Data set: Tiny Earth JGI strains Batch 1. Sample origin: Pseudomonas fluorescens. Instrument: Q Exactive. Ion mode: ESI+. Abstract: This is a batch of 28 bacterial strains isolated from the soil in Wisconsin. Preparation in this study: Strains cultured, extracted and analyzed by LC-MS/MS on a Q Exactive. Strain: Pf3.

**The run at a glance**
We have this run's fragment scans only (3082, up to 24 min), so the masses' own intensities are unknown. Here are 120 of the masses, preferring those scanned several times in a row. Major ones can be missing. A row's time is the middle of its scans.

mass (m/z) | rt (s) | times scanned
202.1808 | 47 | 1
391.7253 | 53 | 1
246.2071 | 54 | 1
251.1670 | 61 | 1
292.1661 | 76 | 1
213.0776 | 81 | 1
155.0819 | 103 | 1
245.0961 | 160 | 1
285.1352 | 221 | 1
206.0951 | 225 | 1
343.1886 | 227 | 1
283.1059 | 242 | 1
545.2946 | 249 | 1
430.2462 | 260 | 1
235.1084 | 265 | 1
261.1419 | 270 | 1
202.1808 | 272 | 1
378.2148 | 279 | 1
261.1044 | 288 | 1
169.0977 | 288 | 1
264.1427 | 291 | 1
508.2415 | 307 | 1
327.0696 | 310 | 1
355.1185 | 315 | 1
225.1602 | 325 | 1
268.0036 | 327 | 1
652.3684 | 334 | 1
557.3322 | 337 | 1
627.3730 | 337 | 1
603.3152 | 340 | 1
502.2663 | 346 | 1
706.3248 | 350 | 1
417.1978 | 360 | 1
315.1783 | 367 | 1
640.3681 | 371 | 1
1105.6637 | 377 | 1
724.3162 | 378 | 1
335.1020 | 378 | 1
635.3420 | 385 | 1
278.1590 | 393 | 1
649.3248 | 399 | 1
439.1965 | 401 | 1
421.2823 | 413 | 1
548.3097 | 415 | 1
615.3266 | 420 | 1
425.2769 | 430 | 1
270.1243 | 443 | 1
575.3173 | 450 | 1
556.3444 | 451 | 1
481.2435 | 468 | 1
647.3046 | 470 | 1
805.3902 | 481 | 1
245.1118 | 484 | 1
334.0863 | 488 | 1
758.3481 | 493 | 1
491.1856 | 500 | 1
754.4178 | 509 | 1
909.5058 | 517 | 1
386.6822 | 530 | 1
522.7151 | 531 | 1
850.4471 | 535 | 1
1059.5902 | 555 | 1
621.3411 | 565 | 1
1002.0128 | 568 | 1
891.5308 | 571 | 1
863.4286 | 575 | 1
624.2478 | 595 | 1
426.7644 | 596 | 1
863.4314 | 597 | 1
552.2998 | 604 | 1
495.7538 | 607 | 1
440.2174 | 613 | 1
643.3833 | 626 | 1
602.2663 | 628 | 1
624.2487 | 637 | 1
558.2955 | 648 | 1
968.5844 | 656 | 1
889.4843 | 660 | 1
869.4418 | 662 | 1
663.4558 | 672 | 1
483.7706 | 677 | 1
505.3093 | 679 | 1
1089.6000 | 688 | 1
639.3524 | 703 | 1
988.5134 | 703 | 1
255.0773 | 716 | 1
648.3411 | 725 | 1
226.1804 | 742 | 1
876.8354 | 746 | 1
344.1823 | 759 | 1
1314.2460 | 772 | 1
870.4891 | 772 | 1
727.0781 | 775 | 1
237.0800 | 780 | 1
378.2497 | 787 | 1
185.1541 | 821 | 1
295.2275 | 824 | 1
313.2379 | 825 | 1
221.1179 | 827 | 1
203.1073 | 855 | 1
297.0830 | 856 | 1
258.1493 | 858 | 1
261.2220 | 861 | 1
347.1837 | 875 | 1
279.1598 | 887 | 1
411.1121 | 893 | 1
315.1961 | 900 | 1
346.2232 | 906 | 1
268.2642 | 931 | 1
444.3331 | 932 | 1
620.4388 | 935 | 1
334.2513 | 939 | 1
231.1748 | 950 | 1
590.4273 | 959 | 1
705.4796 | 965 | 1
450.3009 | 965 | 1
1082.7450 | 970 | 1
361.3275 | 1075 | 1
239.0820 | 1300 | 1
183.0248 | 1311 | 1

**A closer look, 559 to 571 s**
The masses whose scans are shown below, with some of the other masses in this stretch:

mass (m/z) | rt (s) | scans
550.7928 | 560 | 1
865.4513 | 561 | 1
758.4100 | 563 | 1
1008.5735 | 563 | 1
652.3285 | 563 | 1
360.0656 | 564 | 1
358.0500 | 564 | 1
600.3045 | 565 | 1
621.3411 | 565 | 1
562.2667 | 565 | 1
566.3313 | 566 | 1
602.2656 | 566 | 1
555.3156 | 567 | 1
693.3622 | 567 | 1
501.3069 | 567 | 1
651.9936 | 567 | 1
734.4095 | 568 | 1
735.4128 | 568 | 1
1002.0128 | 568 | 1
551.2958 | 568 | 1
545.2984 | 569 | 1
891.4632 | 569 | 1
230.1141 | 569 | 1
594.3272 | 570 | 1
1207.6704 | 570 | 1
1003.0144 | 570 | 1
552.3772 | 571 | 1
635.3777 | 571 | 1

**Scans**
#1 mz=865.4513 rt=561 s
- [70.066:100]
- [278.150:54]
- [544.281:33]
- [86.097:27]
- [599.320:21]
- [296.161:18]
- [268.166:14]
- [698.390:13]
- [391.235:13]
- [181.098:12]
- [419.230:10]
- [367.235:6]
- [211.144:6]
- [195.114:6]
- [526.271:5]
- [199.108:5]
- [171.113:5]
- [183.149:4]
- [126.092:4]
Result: Best ion formula, uncertain: C40H65N8O11S+.
Peak assignments:
  70.066: C4H8N+
  86.097: C5H12N+
  126.092: C7H12NO+
  171.113: C8H15N2O2+
  183.149: C10H19N2O+
  211.144: C11H19N2O2+
  268.166: C13H22N3O3+
  278.150: C14H20N3O3+
  296.161: C14H22N3O4+
  367.235: C18H31N4O4+
  698.390: C35H52N7O8+

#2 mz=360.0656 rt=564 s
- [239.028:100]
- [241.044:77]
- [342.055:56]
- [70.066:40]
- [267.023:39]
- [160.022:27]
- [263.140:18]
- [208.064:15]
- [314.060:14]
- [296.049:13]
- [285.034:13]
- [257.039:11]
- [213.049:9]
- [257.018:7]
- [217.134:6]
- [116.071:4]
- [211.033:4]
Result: [M+H]+ of C16H13N3O5S, probably Indolokine A8, O=C(O)CNC(=O)C1=NC(C(=O)O)=C(c2c[nH]c3ccccc23)SC1. Likely class: Carboxylic acids and derivatives.
Peak assignments:
  70.066: C4H8N+
  160.022: C9H6NS+
  208.064: C13H8N2O+•
  211.033: C12H7N2S+
  213.049: C12H9N2S+
  239.028: C13H7N2OS+
  241.044: C13H9N2OS+
  257.039: C13H9N2O2S+
  285.034: C14H9N2O3S+
  296.049: C15H10N3O2S+
  314.060: C15H12N3O3S+
  342.055: C16H12N3O4S+
Possible structures for C16H13N3O5S [M+H]+ (probability):
  Indolokine A8, O=C(O)CNC(=O)C1=NC(C(=O)O)=C(c2c[nH]c3ccccc23)SC1: 0.72
  something else: 0.28

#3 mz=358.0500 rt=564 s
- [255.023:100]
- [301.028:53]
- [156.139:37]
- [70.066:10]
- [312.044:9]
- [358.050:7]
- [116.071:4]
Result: Likely formula C16H11N3O5S ([M+H]+, ion C16H12N3O5S+).
Peak assignments:
  255.023: C13H7N2O2S+
  301.028: C14H9N2O4S+
  312.044: C15H10N3O3S+
  358.050: C16H12N3O5S+ precursor
Possible structures for C16H11N3O5S [M+H]+ (probability):
  O=C(O)CNC(=O)c1csc(-c2cc(C(=O)O)c3ccccc3n2)n1 (in silico): 0.11
  O=C(O)CNC(=O)C1C(=O)Sc2cc(-c3cncnc3)ccc2C1=O: 0.05
  something else: 0.84

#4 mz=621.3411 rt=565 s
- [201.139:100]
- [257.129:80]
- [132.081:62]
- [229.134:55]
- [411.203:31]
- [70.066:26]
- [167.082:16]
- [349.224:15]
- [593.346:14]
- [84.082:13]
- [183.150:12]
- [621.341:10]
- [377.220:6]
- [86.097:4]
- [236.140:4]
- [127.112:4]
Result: Likely formula C33H44N6O6 ([M+H]+, ion C33H45N6O6+).
Peak assignments:
  70.066: C4H8N+
  84.082: C5H10N+
  86.097: C5H12N+
  127.112: C8H15O+
  132.081: C9H10N+
  167.082: C8H11N2O2+
  183.150: C10H19N2O+
  201.139: C13H17N2+
  229.134: C14H17N2O+
  236.140: C12H18N3O2+
  257.129: C15H17N2O2+
  349.224: C18H29N4O3+
  377.220: C19H29N4O4+
  411.203: C22H27N4O4+
  593.346: C32H45N6O5+
  621.341: C33H45N6O6+ precursor

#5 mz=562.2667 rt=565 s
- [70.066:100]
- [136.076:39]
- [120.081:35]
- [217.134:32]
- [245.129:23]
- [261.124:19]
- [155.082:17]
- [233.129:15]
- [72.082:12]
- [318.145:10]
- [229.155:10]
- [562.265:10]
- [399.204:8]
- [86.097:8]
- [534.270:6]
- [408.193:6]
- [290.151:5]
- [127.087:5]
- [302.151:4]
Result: Likely formula C30H35N5O6 ([M+H]+, ion C30H36N5O6+).
Peak assignments:
  70.066: C4H8N+
  72.082: C4H10N+
  86.097: C5H12N+
  120.081: C8H10N+
  127.087: C6H11N2O+
  136.076: C8H10NO+
  155.082: C7H11N2O2+
  217.134: C13H17N2O+
  229.155: C11H21N2O3+
  233.129: C13H17N2O2+
  245.129: C14H17N2O2+
  261.124: C14H17N2O3+
  290.151: C15H20N3O3+
  302.151: C16H20N3O3+
  318.145: C16H20N3O4+
  399.204: C21H27N4O4+
  408.193: C23H26N3O4+
  562.265: C30H36N5O6+ precursor

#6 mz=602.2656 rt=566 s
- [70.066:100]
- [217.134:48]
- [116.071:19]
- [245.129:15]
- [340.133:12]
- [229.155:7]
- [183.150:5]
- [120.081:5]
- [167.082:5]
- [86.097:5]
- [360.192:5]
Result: Likely formula C29H39N5O7S ([M+H]+, ion C29H40N5O7S+).
Peak assignments:
  70.066: C4H8N+
  86.097: C5H12N+
  116.071: C5H10NO2+
  120.081: C8H10N+
  167.082: C8H11N2O2+
  183.150: C10H19N2O+
  217.134: C13H17N2O+
  229.155: C11H21N2O3+
  245.129: C14H17N2O2+
  340.133: C15H22N3O4S+
  360.192: C11H30N5O6S+
Possible structures for C29H39N5O7S [M+H]+ (probability):
  CSCCC(NC(=O)C1CCC(=O)N1)C(=O)N1CCCC1C(=O)NC(Cc1ccccc1)C(=O)N1CCCC1C(=O)O (in silico): 0.21
  something else: 0.79

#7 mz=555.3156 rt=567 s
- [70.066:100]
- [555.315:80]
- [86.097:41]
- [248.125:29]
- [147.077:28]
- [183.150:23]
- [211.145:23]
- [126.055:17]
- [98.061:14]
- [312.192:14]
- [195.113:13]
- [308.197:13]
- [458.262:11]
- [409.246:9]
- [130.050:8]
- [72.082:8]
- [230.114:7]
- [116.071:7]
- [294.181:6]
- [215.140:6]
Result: Likely formula C25H42N6O8 ([M+H]+, ion C25H43N6O8+). Likely class: Polypeptides.
Peak assignments:
  70.066: C4H8N+
  72.082: C4H10N+
  86.097: C5H12N+
  98.061: C5H8NO+
  116.071: C5H10NO2+
  126.055: C6H8NO2+
  130.050: C5H8NO3+
  147.077: C5H11N2O3+
  183.150: C10H19N2O+
  195.113: C10H15N2O2+
  211.145: C11H19N2O2+
  215.140: C10H19N2O3+
  230.114: C9H16N3O4+
  248.125: C9H18N3O5+
  294.181: C15H24N3O3+
  308.197: C16H26N3O3+
  312.192: C15H26N3O4+
  409.246: C20H33N4O5+
  458.262: C20H36N5O7+
  555.315: C25H43N6O8+ precursor
Possible structures for C25H42N6O8 [M+H]+ (probability):
  CC(C)CC(NC(=O)C1CCCN1C(=O)C1CCCN1)C(=O)NC(C(=O)NC(CCC(N)=O)C(=O)O)C(C)O (in silico): 0.09
  CCC(C)C(NC(=O)C1CCCN1C(=O)C1CCCN1)C(=O)NC(C(=O)NC(CCC(N)=O)C(=O)O)C(C)O (in silico): 0.05
  something else: 0.86

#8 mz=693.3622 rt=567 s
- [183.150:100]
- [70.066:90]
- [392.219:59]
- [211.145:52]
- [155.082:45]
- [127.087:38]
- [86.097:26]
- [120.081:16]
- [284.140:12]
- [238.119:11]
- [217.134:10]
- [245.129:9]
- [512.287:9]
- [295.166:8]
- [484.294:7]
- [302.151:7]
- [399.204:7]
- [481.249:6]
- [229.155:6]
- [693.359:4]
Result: Likely formula C36H48N6O8 ([M+H]+, ion C36H49N6O8+). Likely class: Polypeptides.
Peak assignments:
  70.066: C4H8N+
  86.097: C5H12N+
  120.081: C8H10N+
  127.087: C6H11N2O+
  155.082: C7H11N2O2+
  183.150: C10H19N2O+
  211.145: C11H19N2O2+
  217.134: C13H17N2O+
  229.155: C11H21N2O3+
  238.119: C11H16N3O3+
  245.129: C14H17N2O2+
  284.140: C16H18N3O2+
  295.166: C15H23N2O4+
  302.151: C16H20N3O3+
  392.219: C20H30N3O5+
  512.287: C27H38N5O5+
  693.359: C36H49N6O8+ precursor

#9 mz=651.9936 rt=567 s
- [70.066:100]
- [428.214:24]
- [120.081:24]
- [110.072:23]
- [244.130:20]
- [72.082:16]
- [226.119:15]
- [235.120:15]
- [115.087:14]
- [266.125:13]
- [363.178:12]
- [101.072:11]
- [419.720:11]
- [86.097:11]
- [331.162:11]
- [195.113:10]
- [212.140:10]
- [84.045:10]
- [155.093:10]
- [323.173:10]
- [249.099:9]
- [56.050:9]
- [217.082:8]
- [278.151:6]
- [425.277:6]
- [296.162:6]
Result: Fragments with one fitting formula: 155.093 C6H11N4O+, 120.081 C8H10N+, 115.087 C5H11N2O+, 110.072 C5H8N3+, 101.072 C4H9N2O+, 86.097 C5H12N+. No formula scored well. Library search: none.

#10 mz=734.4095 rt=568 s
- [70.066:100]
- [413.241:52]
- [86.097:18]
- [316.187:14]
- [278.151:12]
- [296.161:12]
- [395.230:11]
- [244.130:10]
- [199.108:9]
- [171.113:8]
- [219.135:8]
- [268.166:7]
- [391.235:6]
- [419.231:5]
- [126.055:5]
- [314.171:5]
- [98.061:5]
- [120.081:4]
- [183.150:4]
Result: Best ion formula, uncertain: C35H56N7O10+.
Peak assignments:
  70.066: C4H8N+
  86.097: C5H12N+
  98.061: C5H8NO+
  120.081: C8H10N+
  126.055: C6H8NO2+
  171.113: C8H15N2O2+
  183.150: C10H19N2O+
  199.108: C9H15N2O3+
  219.135: C9H19N2O4+
  244.130: C10H18N3O4+
  268.166: C13H22N3O3+
  278.151: C14H20N3O3+
  296.161: C14H22N3O4+
  316.187: C14H26N3O5+
  419.231: C21H31N4O5+

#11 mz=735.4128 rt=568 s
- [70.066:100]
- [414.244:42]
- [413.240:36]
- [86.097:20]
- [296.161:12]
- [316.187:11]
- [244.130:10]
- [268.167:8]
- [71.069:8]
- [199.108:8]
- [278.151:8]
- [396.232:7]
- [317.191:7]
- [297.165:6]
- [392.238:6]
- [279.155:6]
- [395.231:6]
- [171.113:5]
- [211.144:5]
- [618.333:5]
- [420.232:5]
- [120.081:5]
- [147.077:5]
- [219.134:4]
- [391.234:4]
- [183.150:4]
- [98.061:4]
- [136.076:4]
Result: Fragments with one fitting formula: 171.113 C8H15N2O2+, 86.097 C5H12N+. No formula scored well. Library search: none.

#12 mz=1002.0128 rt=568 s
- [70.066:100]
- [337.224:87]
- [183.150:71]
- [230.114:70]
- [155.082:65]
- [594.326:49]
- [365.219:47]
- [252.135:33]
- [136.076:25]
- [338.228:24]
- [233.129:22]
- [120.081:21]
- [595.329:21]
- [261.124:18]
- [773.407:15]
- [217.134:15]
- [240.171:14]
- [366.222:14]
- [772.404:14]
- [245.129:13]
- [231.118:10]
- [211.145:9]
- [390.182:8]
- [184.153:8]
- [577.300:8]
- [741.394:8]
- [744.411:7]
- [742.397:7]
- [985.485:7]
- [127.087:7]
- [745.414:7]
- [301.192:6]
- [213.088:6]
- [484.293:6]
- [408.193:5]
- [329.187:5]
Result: Fragments with one fitting formula: 155.082 C7H11N2O2+, 136.076 C8H10NO+, 127.087 C6H11N2O+, 120.081 C8H10N+. No formula scored well. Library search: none.

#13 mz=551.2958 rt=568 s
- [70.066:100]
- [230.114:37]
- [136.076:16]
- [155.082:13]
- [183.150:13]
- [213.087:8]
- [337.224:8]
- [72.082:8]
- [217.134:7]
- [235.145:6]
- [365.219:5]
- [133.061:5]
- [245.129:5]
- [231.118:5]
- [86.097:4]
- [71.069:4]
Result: Fragments with one fitting formula: 155.082 C7H11N2O2+, 136.076 C8H10NO+. No formula scored well. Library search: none.

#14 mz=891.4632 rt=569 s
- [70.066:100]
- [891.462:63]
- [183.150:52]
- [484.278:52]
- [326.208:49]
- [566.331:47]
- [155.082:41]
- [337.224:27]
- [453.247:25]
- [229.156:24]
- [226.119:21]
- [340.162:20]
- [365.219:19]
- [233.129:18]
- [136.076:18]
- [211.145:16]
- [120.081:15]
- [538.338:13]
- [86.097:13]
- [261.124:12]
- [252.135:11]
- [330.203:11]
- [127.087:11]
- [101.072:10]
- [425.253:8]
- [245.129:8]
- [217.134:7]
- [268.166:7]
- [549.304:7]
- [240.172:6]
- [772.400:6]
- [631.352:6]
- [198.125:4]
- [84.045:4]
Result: Likely formula C45H62N8O11 ([M+H]+, ion C45H63N8O11+). A better scan would help confirm this.
Peak assignments:
  70.066: C4H8N+
  84.045: C4H6NO+
  86.097: C5H12N+
  101.072: C4H9N2O+
  120.081: C8H10N+
  127.087: C6H11N2O+
  136.076: C8H10NO+
  155.082: C7H11N2O2+
  183.150: C10H19N2O+
  198.125: C9H16N3O2+
  211.145: C11H19N2O2+
  217.134: C13H17N2O+
  226.119: C10H16N3O3+
  229.156: C11H21N2O3+
  233.129: C13H17N2O2+
  240.172: C12H22N3O2+
  245.129: C14H17N2O2+
  252.135: C12H18N3O3+
  261.124: C14H17N2O3+
  268.166: C13H22N3O3+
  326.208: C16H28N3O4+
  330.203: C15H28N3O5+
  425.253: C19H33N6O5+
  891.462: C45H63N8O11+ precursor
Possible structures for C45H62N8O11 [M+H]+ (probability):
  CCC(C)C(NC(=O)C1CCCN1C(=O)CNC(=O)C1CCCN1C(=O)C(Cc1ccccc1)NC(=O)C1CCCN1C(=O)C(N)Cc1ccc(O)cc1)C(=O)NC(C(=O)O)C(C)O (in silico): 0.10
  something else: 0.90

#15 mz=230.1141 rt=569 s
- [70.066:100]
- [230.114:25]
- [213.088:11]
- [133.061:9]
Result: Tentatively prolylasparagine, NC(=O)CC(NC(=O)C1CCCN1)C(=O)O or a related isomer (C9H15N3O4, [M+H]+). Likely class: Peptidomimetics.
Peak assignments:
  70.066: C4H8N+
  133.061: C4H9N2O3+
  213.088: C9H13N2O4+
  230.114: C9H16N3O4+ precursor

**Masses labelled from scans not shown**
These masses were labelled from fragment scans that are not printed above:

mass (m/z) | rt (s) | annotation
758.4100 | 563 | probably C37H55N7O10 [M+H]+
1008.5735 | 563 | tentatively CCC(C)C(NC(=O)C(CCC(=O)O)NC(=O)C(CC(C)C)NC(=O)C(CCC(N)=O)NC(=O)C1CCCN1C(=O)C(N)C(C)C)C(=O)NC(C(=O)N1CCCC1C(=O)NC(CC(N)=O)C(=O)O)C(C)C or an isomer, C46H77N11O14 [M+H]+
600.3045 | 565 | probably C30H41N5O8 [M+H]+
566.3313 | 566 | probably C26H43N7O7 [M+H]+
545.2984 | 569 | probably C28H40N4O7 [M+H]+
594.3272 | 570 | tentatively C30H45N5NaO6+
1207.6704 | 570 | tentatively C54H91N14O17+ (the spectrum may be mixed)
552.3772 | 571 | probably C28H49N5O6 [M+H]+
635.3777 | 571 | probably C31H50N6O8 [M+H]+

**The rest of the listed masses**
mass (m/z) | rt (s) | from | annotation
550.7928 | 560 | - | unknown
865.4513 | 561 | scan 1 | tentatively C40H65N8O11S+
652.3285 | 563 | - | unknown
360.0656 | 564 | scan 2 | likely Indolokine A8, C16H13N3O5S [M+H]+
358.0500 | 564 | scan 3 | probably C16H11N3O5S [M+H]+
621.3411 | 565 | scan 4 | probably C33H44N6O6 [M+H]+
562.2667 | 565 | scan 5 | probably C30H35N5O6 [M+H]+
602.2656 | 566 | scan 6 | probably C29H39N5O7S [M+H]+
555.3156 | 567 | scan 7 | probably C25H42N6O8 [M+H]+
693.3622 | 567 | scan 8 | probably C36H48N6O8 [M+H]+
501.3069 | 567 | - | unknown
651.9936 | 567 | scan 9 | unknown
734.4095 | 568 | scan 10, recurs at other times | tentatively C35H56N7O10+ (perhaps background, or a peak's tail)
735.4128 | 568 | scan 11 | unknown
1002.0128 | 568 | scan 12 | unknown
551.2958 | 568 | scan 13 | unknown
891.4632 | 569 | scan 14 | probably C45H62N8O11 [M+H]+
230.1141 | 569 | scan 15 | tentatively prolylasparagine or an isomer, C9H15N3O4 [M+H]+
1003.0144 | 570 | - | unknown